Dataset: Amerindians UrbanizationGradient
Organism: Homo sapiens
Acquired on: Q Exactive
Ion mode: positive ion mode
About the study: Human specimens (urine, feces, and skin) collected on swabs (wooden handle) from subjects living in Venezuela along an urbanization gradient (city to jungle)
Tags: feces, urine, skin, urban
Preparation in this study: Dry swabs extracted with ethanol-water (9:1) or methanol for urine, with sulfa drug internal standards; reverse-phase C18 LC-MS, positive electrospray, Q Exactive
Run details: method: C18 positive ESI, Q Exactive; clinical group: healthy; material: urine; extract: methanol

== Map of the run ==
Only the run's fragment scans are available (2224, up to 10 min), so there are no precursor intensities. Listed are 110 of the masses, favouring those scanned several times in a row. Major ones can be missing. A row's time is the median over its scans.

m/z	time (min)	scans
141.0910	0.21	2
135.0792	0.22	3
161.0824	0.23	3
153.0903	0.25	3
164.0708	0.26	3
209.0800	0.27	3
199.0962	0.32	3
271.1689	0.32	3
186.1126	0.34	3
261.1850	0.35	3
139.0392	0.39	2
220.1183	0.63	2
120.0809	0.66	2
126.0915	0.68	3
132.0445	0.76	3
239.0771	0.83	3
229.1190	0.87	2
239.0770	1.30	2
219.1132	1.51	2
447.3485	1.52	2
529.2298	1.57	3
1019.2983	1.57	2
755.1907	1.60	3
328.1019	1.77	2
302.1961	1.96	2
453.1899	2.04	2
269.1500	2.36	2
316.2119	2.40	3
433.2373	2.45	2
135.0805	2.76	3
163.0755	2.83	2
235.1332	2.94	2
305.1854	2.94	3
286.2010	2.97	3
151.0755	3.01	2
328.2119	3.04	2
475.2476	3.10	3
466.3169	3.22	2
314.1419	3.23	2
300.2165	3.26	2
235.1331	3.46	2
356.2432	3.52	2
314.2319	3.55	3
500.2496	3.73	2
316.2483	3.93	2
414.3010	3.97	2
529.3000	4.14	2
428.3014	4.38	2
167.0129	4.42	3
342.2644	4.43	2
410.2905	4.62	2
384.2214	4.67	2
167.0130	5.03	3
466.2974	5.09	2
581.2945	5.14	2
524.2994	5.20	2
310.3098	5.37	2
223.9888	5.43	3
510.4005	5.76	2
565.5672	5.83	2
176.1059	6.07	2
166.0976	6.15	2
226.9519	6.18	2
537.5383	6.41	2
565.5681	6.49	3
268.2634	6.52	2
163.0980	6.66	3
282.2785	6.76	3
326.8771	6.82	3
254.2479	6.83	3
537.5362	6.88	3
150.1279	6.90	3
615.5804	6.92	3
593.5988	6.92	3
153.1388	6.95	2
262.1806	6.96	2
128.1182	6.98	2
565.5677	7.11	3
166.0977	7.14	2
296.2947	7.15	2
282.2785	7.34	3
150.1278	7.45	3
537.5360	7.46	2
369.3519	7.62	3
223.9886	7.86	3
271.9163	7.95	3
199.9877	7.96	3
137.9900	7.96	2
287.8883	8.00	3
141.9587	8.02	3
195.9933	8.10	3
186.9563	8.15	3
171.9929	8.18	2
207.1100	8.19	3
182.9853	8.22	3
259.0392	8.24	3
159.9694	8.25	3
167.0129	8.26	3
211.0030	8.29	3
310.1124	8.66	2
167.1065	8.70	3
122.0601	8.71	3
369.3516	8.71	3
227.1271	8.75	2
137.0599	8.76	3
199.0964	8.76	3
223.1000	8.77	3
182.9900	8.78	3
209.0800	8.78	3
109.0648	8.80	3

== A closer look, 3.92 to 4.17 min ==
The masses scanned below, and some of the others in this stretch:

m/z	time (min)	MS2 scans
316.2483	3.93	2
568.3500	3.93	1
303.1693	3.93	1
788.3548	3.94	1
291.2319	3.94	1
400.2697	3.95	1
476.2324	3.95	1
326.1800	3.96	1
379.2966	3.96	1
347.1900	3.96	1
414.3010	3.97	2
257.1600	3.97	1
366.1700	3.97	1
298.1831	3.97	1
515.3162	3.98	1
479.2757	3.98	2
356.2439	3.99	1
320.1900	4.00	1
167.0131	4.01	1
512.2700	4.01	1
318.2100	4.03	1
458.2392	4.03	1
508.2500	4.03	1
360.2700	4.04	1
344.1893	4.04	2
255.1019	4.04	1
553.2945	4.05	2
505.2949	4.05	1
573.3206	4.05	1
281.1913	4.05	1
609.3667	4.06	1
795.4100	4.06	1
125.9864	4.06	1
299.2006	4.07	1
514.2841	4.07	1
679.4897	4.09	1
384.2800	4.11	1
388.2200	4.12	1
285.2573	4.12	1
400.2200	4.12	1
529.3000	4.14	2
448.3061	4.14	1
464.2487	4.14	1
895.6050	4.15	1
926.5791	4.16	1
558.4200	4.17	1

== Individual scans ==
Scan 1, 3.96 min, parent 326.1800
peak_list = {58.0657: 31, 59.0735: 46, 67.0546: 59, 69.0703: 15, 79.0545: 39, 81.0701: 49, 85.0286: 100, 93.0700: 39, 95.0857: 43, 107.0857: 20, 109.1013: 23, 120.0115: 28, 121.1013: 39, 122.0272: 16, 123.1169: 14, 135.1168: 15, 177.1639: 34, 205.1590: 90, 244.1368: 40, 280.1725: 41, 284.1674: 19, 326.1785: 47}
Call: Tentative composition C17H28NO3S+. (p = 0.79).
Peaks:
- 326.1785: C17H28NO3S+ precursor
- 284.1674: C15H26NO2S+ (C2H2O lost)
- 280.1725: C16H26NOS+ (CH2O2 lost)
- 244.1368: C12H22NO2S+ (C5H6O lost)
- 205.1590: C14H21O+ (C3H7NO2S lost)
- 177.1639: C13H21+ (C4H7NO3S lost)
- 135.1168: C10H15+ (C7H13NO3S lost)
- 123.1169: C9H15+
- 122.0272: C3H8NO2S+
- 121.1013: C9H13+
- 120.0115: C3H6NO2S+
- 109.1013: C8H13+
- 107.0857: C8H11+
- 95.0857: C7H11+
- 93.0700: C7H9+
- 85.0286: C4H5O2+
- 81.0701: C6H9+
- 79.0545: C6H7+
- 69.0703: C5H9+
- 67.0546: C5H7+
- 58.0657: C3H8N+

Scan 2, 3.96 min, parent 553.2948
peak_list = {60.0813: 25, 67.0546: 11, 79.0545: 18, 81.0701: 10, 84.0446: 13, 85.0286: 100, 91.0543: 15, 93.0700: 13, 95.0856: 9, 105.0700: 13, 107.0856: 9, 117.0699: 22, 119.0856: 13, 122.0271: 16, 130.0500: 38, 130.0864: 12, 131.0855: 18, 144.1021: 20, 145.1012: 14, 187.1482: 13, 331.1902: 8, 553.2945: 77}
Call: Small ions: 145.1012 C11H13+, 144.1021 C7H14NO2+, 131.0855 C10H11+, 130.0864 C6H12NO2+, 130.0500 C5H8NO3+, 119.0856 C9H11+, 117.0699 C9H9+, 107.0856 C8H11+, 105.0700 C8H9+, 95.0856 C7H11+, 93.0700 C7H9+, 91.0543 C7H7+, 85.0286 C4H5O2+, 84.0446 C4H6NO+, 81.0701 C6H9+, 79.0545 C6H7+, 67.0546 C5H7+, 60.0813 C3H10N+. Candidate ion formulas, none certain: C28H45N2O7S+ 0.41.

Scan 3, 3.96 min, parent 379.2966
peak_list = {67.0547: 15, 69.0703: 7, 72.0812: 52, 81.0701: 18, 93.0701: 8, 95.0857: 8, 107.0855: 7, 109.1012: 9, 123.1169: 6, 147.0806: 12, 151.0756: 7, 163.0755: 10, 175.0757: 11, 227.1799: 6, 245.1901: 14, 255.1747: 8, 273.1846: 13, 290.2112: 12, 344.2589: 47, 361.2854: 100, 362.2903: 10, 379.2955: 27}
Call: Likely formula C22H38N2O3 ([M+H]+, ion C22H39N2O3+). (p = 0.73).
Peaks:
- 379.2955: C22H39N2O3+ precursor
- 361.2854: C22H37N2O2+ (H2O lost)
- 344.2589: C22H34NO2+ (H2O + NH3 lost)
- 290.2112: C18H28NO2+ (C4H11NO lost)
- 245.1901: C17H25O+ (C5H14N2O2 lost)
- 175.0757: C11H11O2+
- 163.0755: C10H11O2+
- 151.0756: C9H11O2+
- 147.0806: C10H11O+
- 123.1169: C9H15+
- 109.1012: C8H13+
- 107.0855: C8H11+
- 95.0857: C7H11+
- 93.0701: C7H9+
- 81.0701: C6H9+
- 72.0812: C4H10N+
- 69.0703: C5H9+
- 67.0547: C5H7+

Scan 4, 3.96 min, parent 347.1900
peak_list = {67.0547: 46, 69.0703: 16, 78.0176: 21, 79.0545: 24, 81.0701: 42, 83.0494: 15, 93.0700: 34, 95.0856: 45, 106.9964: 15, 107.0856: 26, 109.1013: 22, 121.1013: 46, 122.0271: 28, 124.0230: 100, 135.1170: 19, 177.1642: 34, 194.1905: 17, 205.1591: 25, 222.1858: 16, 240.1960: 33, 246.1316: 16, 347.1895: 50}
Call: Small ions: 135.1170 C10H15+, 121.1013 C9H13+, 109.1013 C8H13+, 107.0856 C8H11+, 95.0856 C7H11+, 93.0700 C7H9+, 83.0494 C5H7O+, 81.0701 C6H9+, 79.0545 C6H7+, 69.0703 C5H9+, 67.0547 C5H7+.

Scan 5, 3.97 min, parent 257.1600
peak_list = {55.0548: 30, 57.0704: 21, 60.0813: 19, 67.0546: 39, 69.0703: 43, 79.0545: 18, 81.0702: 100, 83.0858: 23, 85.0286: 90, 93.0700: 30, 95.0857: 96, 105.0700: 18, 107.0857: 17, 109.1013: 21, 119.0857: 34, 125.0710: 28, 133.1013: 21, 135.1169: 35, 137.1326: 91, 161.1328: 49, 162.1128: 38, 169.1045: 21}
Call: Small ions: 162.1128 C7H16NO3+, 125.0710 C6H9N2O+, 60.0813 C3H10N+, 57.0704 C4H9+, 55.0548 C4H7+. Candidate ion formulas, none certain: C11H21N4O3+ 0.11.

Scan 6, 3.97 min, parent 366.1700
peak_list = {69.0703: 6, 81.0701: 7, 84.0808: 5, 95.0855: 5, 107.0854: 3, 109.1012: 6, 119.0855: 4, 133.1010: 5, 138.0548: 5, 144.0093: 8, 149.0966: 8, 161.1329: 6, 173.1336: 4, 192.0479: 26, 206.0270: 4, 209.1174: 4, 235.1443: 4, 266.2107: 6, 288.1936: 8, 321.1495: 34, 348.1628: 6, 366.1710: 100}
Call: Tentative composition C17H29NNaO4S+. This ion alone may not settle the call. (p = 0.80).
Peaks:
- 366.1710: C17H29NNaO4S+ precursor
- 321.1495: C16H26NaO3S+ (CH3NO lost)
- 288.1936: C16H27NNaO2+ (CH2O2S lost)
- 209.1174: C12H17O3+ (C5H12NNaOS lost)
- 192.0479: C10H10NOS+
- 173.1336: C13H17+
- 161.1329: C12H17+
- 149.0966: C10H13O+
- 144.0093: C3H7NNaO2S+
- 138.0548: C7H8NO2+
- 133.1010: C10H13+
- 119.0855: C9H11+
- 109.1012: C8H13+
- 107.0854: C8H11+
- 95.0855: C7H11+
- 84.0808: C5H10N+
- 81.0701: C6H9+
- 69.0703: C5H9+

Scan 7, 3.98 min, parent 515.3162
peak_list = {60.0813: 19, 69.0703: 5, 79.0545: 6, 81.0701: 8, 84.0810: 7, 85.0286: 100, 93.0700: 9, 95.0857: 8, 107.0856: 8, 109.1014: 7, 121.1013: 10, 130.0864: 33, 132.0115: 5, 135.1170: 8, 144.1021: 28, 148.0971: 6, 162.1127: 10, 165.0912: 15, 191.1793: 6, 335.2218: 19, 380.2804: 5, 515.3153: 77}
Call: Small ions: 162.1127 C7H16NO3+, 148.0971 C6H14NO3+, 144.1021 C7H14NO2+, 135.1170 C10H15+, 130.0864 C6H12NO2+, 121.1013 C9H13+, 109.1014 C8H13+, 107.0856 C8H11+, 95.0857 C7H11+, 93.0700 C7H9+, 85.0286 C4H5O2+, 84.0810 C5H10N+, 81.0701 C6H9+, 79.0545 C6H7+, 60.0813 C3H10N+. Candidate ion formulas, none certain: C26H47N2O6S+ 0.25.

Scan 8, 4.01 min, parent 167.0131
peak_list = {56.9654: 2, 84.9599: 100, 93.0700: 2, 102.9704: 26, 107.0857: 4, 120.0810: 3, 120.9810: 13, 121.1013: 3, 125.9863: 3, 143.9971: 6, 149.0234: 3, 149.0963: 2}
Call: Reads as inorganic or metal-containing ion. (p = 0.80)

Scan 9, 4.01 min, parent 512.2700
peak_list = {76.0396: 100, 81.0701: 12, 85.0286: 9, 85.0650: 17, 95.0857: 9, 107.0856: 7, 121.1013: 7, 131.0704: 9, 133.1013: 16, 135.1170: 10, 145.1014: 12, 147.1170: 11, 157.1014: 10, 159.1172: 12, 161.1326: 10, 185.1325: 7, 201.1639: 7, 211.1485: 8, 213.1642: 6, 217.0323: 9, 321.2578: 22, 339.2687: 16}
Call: Likely formula C26H41NO7S ([M+H]+, ion C26H42NO7S+). (p = 0.72).
Chance of each structure:
- CC(CCC(=O)NCC(=O)O)C1CCC2C3CC=C4CC(OS(=O)(=O)O)CCC4(C)C3CCC12C as [M+H]+ (0.27)
- CC(CCC(=O)NCC(=O)O)C1CCC2C3C(O)CC4CC(OS(=O)(=O)O)CCC4(C)C3CCC12C as [M+H-H2O]+ (0.05)
- not listed (0.68)
Peaks:
- 339.2687: C24H35O+ (C2H7NO6S lost)
- 321.2578: C24H33+
- 217.0323: C12H9O2S+
- 213.1642: C16H21+
- 211.1485: C16H19+
- 201.1639: C15H21+
- 185.1325: C14H17+
- 161.1326: C12H17+
- 159.1172: C12H15+
- 157.1014: C12H13+
- 147.1170: C11H15+
- 145.1014: C11H13+
- 135.1170: C10H15+
- 133.1013: C10H13+
- 131.0704: C6H11O3+
- 121.1013: C9H13+
- 107.0856: C8H11+
- 95.0857: C7H11+
- 85.0650: C5H9O+
- 85.0286: C4H5O2+
- 81.0701: C6H9+
- 76.0396: C2H6NO2+

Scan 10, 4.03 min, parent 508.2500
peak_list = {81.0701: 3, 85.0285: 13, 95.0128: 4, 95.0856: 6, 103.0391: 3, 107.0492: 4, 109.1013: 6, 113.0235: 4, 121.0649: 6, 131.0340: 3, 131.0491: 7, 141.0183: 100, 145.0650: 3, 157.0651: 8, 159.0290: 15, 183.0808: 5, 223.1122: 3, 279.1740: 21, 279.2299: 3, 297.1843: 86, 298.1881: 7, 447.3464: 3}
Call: Small ions: 121.0649 C8H9O+, 109.1013 C8H13+, 95.0856 C7H11+, 85.0285 C4H5O2+.

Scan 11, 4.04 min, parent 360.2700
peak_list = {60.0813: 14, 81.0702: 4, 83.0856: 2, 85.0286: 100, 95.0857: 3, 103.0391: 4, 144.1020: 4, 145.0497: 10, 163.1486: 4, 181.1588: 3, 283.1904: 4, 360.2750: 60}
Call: Small ions: 85.0286 C4H5O2+, 60.0813 C3H10N+.

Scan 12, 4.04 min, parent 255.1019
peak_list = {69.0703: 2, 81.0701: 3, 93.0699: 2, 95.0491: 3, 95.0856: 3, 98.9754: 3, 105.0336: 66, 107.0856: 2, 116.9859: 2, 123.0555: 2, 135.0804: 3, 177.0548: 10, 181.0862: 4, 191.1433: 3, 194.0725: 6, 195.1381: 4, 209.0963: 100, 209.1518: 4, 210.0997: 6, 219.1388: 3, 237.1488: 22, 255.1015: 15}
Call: [M+H]+ of C16H14O3, probably Ketoprofen, CC(C(=O)O)c1cccc(C(=O)c2ccccc2)c1. (p = 0.71). Likely class: Benzene and substituted derivatives.
Chance of each structure for C16H14O3 [M+H]+:
- Ketoprofen, CC(C(=O)O)c1cccc(C(=O)c2ccccc2)c1 (0.71)
- not listed (0.29)
Peaks:
- 255.1015: C16H15O3+ precursor
- 209.0963: C15H13O+ (CH2O2 lost)
- 177.0548: C10H9O3+ from *C(=O)c1cccc(C(C)C(=O)O)c1
- 105.0336: C7H5O+ benzoyl

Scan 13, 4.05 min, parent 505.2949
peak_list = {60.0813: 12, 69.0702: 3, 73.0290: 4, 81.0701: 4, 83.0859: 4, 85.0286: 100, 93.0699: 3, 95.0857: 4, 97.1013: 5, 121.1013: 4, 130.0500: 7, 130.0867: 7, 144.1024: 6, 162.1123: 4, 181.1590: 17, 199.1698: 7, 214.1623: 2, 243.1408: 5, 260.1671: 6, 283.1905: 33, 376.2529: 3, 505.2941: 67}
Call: Small ions: 144.1024 C7H14NO2+, 130.0867 C6H12NO2+, 130.0500 C5H8NO3+, 85.0286 C4H5O2+, 60.0813 C3H10N+. Candidate ion formulas, none certain: C24H45N2O7S+ 0.14.

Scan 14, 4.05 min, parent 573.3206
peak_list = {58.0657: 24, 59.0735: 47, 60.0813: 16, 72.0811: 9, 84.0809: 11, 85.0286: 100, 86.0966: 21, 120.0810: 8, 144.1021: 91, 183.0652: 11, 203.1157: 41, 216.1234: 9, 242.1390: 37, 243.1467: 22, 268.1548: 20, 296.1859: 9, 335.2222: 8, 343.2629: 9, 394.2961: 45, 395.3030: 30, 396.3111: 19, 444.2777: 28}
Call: Tentative composition C28H49N2O8S+. (p = 0.72).
Peaks:
- 444.2777: C23H42NO5S+ (C5H7NO3 lost)
- 396.3111: C23H42NO4+ (C5H7NO4S lost)
- 395.3030: C23H41NO4+•
- 394.2961: C23H40NO4+ (C5H9NO4S lost)
- 343.2629: C23H35O2+
- 335.2222: C20H31O4+
- 296.1859: C16H26NO4+
- 268.1548: C14H22NO4+
- 242.1390: C12H20NO4+
- 216.1234: C10H18NO4+
- 183.0652: C9H11O4+
- 144.1021: C7H14NO2+
- 120.0810: C8H10N+
- 86.0966: C5H12N+
- 85.0286: C4H5O2+
- 84.0809: C5H10N+
- 72.0811: C4H10N+
- 60.0813: C3H10N+
- 58.0657: C3H8N+

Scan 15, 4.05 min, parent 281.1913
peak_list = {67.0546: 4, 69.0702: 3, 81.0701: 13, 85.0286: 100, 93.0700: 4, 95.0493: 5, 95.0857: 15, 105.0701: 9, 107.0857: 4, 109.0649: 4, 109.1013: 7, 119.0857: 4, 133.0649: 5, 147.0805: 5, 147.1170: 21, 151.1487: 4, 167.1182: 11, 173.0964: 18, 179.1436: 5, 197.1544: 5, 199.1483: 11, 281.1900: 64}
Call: Tentative composition C20H25O+. This ion alone may not settle the call.

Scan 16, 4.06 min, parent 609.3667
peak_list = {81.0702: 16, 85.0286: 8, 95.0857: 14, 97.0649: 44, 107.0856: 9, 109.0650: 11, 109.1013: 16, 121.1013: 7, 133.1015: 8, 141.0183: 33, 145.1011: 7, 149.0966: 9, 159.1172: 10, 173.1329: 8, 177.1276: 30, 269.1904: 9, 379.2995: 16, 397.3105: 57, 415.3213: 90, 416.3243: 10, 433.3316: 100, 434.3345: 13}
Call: Tentative composition C33H53O10+. This scan alone may not settle the call. (p = 0.73).
Peaks:
- 433.3316: C27H45O4+ (C6H8O6 lost)
- 415.3213: C27H43O3+ (C6H10O7 lost)
- 397.3105: C27H41O2+
- 379.2995: C27H39O+
- 269.1904: C19H25O+
- 177.1276: C12H17O+
- 173.1329: C13H17+
- 159.1172: C12H15+
- 149.0966: C10H13O+
- 145.1011: C11H13+
- 141.0183: C6H5O4+
- 133.1015: C10H13+
- 121.1013: C9H13+
- 109.1013: C8H13+
- 109.0650: C7H9O+
- 107.0856: C8H11+
- 97.0649: C6H9O+
- 95.0857: C7H11+
- 85.0286: C4H5O2+
- 81.0702: C6H9+

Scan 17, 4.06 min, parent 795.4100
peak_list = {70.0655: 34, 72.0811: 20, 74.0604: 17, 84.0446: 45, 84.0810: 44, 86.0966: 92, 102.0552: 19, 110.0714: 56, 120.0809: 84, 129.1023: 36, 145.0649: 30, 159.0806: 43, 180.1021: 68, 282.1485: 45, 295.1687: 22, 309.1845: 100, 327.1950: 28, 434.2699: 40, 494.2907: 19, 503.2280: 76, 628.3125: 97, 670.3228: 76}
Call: Small ions: 129.1023 C6H13N2O+, 120.0809 C8H10N+, 110.0714 C5H8N3+, 102.0552 C4H8NO2+, 86.0966 C5H12N+, 84.0810 C5H10N+, 84.0446 C4H6NO+, 74.0604 C3H8NO+, 72.0811 C4H10N+, 70.0655 C4H8N+.

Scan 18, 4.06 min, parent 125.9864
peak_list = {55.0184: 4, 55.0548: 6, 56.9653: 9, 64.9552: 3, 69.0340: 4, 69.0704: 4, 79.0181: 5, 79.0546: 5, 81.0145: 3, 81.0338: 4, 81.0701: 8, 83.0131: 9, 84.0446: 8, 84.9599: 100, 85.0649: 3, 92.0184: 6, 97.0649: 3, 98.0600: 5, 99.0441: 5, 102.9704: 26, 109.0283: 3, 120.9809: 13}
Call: Reads as calcium adduct ion (CaC3H4NO2+). (p = 0.65)

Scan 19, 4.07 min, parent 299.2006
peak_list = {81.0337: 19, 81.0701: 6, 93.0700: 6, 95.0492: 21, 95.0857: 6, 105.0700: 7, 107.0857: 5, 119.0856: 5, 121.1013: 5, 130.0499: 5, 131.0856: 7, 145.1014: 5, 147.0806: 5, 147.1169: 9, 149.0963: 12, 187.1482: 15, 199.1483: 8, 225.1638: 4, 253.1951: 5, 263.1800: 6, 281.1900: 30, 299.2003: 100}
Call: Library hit: Cafestol; C20H28O3; [M+H-H2O]+; CC12CCc3occc3C1CCC13CC(CCC12)C(O)(CO)C3.
Peaks:
- 299.2003: C20H27O2+ precursor
- 281.1900: C20H25O+ (H2O lost)
- 263.1800: C20H23+ (2 H2O lost)
- 253.1951: C19H25+ (CH2O2 lost)
- 225.1638: C17H21+ (C3H6O2 lost)
- 199.1483: C15H19+ (C5H8O2 lost)
- 187.1482: C14H19+ (C6H8O2 lost)
- 149.0963: C10H13O+ (C10H14O lost)
- 147.1169: C11H15+ (C9H12O2 lost)
- 147.0806: C10H11O+ (C10H16O lost)
- 145.1014: C11H13+ (C9H14O2 lost)
- 131.0856: C10H11+ (C10H16O2 lost)
- 121.1013: C9H13+ (C11H14O2 lost)
- 119.0856: C9H11+ (C11H16O2 lost)
- 107.0857: C8H11+ (C12H16O2 lost)
- 105.0700: C8H9+ (C12H18O2 lost)
- 95.0857: C7H11+
- 95.0492: C6H7O+
- 93.0700: C7H9+
- 81.0701: C6H9+
- 81.0337: C5H5O+

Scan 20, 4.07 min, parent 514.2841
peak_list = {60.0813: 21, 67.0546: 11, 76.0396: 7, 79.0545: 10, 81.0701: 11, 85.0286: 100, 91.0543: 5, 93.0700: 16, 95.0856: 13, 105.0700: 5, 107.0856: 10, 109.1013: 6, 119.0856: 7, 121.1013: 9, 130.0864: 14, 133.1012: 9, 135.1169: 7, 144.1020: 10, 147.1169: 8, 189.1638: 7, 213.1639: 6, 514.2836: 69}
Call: Candidate ion formulas, none certain: C26H44NO7S+ 0.65; C22H44NO12+ 0.10. Assuming C26H44NO7S+: fragments: 213.1639 C16H21+, 189.1638 C14H21+, 147.1169 C11H15+, 144.1020 C7H14NO2+, 135.1169 C10H15+, 133.1012 C10H13+, 130.0864 C6H12NO2+, 121.1013 C9H13+, 119.0856 C9H11+, 109.1013 C8H13+, 107.0856 C8H11+, 105.0700 C8H9+, 95.0856 C7H11+, 93.0700 C7H9+, 91.0543 C7H7+, 85.0286 C4H5O2+, 81.0701 C6H9+, 79.0545 C6H7+, 76.0396 C2H6NO2+, 67.0546 C5H7+, 60.0813 C3H10N+.

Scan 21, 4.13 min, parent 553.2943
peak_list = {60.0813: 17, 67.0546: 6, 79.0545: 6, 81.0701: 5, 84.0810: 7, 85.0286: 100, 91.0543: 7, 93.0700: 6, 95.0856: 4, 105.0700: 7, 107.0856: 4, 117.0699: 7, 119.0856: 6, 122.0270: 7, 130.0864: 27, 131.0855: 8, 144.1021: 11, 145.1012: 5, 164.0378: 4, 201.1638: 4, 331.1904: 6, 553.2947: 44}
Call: Small ions: 145.1012 C11H13+, 144.1021 C7H14NO2+, 131.0855 C10H11+, 130.0864 C6H12NO2+, 119.0856 C9H11+, 117.0699 C9H9+, 105.0700 C8H9+, 93.0700 C7H9+, 91.0543 C7H7+, 85.0286 C4H5O2+, 84.0810 C5H10N+, 81.0701 C6H9+, 79.0545 C6H7+, 67.0546 C5H7+, 60.0813 C3H10N+. Candidate ion formulas, none certain: C28H45N2O7S+ 0.43.

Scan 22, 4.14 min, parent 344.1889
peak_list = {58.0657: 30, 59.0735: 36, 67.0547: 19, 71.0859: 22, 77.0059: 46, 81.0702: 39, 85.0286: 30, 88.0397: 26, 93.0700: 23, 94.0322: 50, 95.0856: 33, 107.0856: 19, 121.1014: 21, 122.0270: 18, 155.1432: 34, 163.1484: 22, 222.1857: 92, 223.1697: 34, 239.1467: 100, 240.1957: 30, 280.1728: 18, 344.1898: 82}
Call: Ion formula C17H30NO4S+; adduct and structure open. This scan alone may not settle the call. (p = 0.94).
Peaks:
- 344.1898: C17H30NO4S+ precursor
- 280.1728: C16H26NOS+ (CH2O2 + H2O lost)
- 240.1957: C14H26NO2+ (C3H4O2S lost)
- 239.1467: C14H23OS+ (C3H7NO3 lost)
- 223.1697: C14H23O2+ (C3H7NO2S lost)
- 222.1857: C14H24NO+ (C3H6O3S lost)
- 163.1484: C12H19+ (C5H11NO4S lost)
- 155.1432: C10H19O+ (C7H11NO3S lost)
- 122.0270: C3H8NO2S+
- 121.1014: C9H13+
- 107.0856: C8H11+
- 95.0856: C7H11+
- 94.0322: C2H8NOS+
- 93.0700: C7H9+
- 88.0397: C3H6NO2+
- 85.0286: C4H5O2+
- 81.0702: C6H9+
- 77.0059: C2H5OS+
- 71.0859: C5H11+
- 67.0547: C5H7+
- 58.0657: C3H8N+

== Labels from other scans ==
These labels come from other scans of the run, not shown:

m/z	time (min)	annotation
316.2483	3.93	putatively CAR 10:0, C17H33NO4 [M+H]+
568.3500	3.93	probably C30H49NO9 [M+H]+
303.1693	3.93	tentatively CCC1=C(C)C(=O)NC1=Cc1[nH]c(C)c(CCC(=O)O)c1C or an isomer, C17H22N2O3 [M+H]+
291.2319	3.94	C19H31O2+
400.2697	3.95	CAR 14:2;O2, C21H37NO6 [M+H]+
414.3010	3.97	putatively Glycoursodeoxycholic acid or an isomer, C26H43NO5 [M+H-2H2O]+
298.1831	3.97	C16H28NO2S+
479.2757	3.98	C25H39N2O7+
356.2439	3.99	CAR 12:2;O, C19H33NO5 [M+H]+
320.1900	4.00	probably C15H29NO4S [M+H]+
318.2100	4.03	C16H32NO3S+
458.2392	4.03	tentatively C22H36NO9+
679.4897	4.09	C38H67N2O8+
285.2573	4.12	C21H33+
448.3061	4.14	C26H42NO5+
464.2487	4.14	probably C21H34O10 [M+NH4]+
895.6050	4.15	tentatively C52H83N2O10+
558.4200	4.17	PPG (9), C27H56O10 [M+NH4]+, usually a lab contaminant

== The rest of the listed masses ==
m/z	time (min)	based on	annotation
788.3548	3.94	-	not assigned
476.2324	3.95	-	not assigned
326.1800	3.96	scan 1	tentatively C17H28NO3S+
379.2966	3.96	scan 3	probably C22H38N2O3 [M+H]+
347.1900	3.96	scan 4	not assigned
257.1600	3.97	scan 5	not assigned
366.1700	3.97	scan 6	tentatively C17H29NNaO4S+
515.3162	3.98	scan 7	not assigned
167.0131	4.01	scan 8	probably an inorganic or metal-containing ion
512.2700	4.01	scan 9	probably C26H41NO7S [M+H]+
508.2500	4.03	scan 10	not assigned
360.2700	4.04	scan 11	not assigned
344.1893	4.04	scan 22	probably C17H30NO4S+
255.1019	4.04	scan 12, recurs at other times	likely Ketoprofen, C16H14O3 [M+H]+ (perhaps background, or a peak's tail)
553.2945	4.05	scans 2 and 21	not assigned
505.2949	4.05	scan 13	not assigned
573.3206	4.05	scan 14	tentatively C28H49N2O8S+
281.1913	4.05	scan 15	tentatively C20H25O+
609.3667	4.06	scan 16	tentatively C33H53O10+
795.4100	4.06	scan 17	not assigned
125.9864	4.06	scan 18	probably a calcium adduct ion
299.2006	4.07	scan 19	putatively Cafestol, C20H28O3 [M+H-H2O]+
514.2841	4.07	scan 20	not assigned
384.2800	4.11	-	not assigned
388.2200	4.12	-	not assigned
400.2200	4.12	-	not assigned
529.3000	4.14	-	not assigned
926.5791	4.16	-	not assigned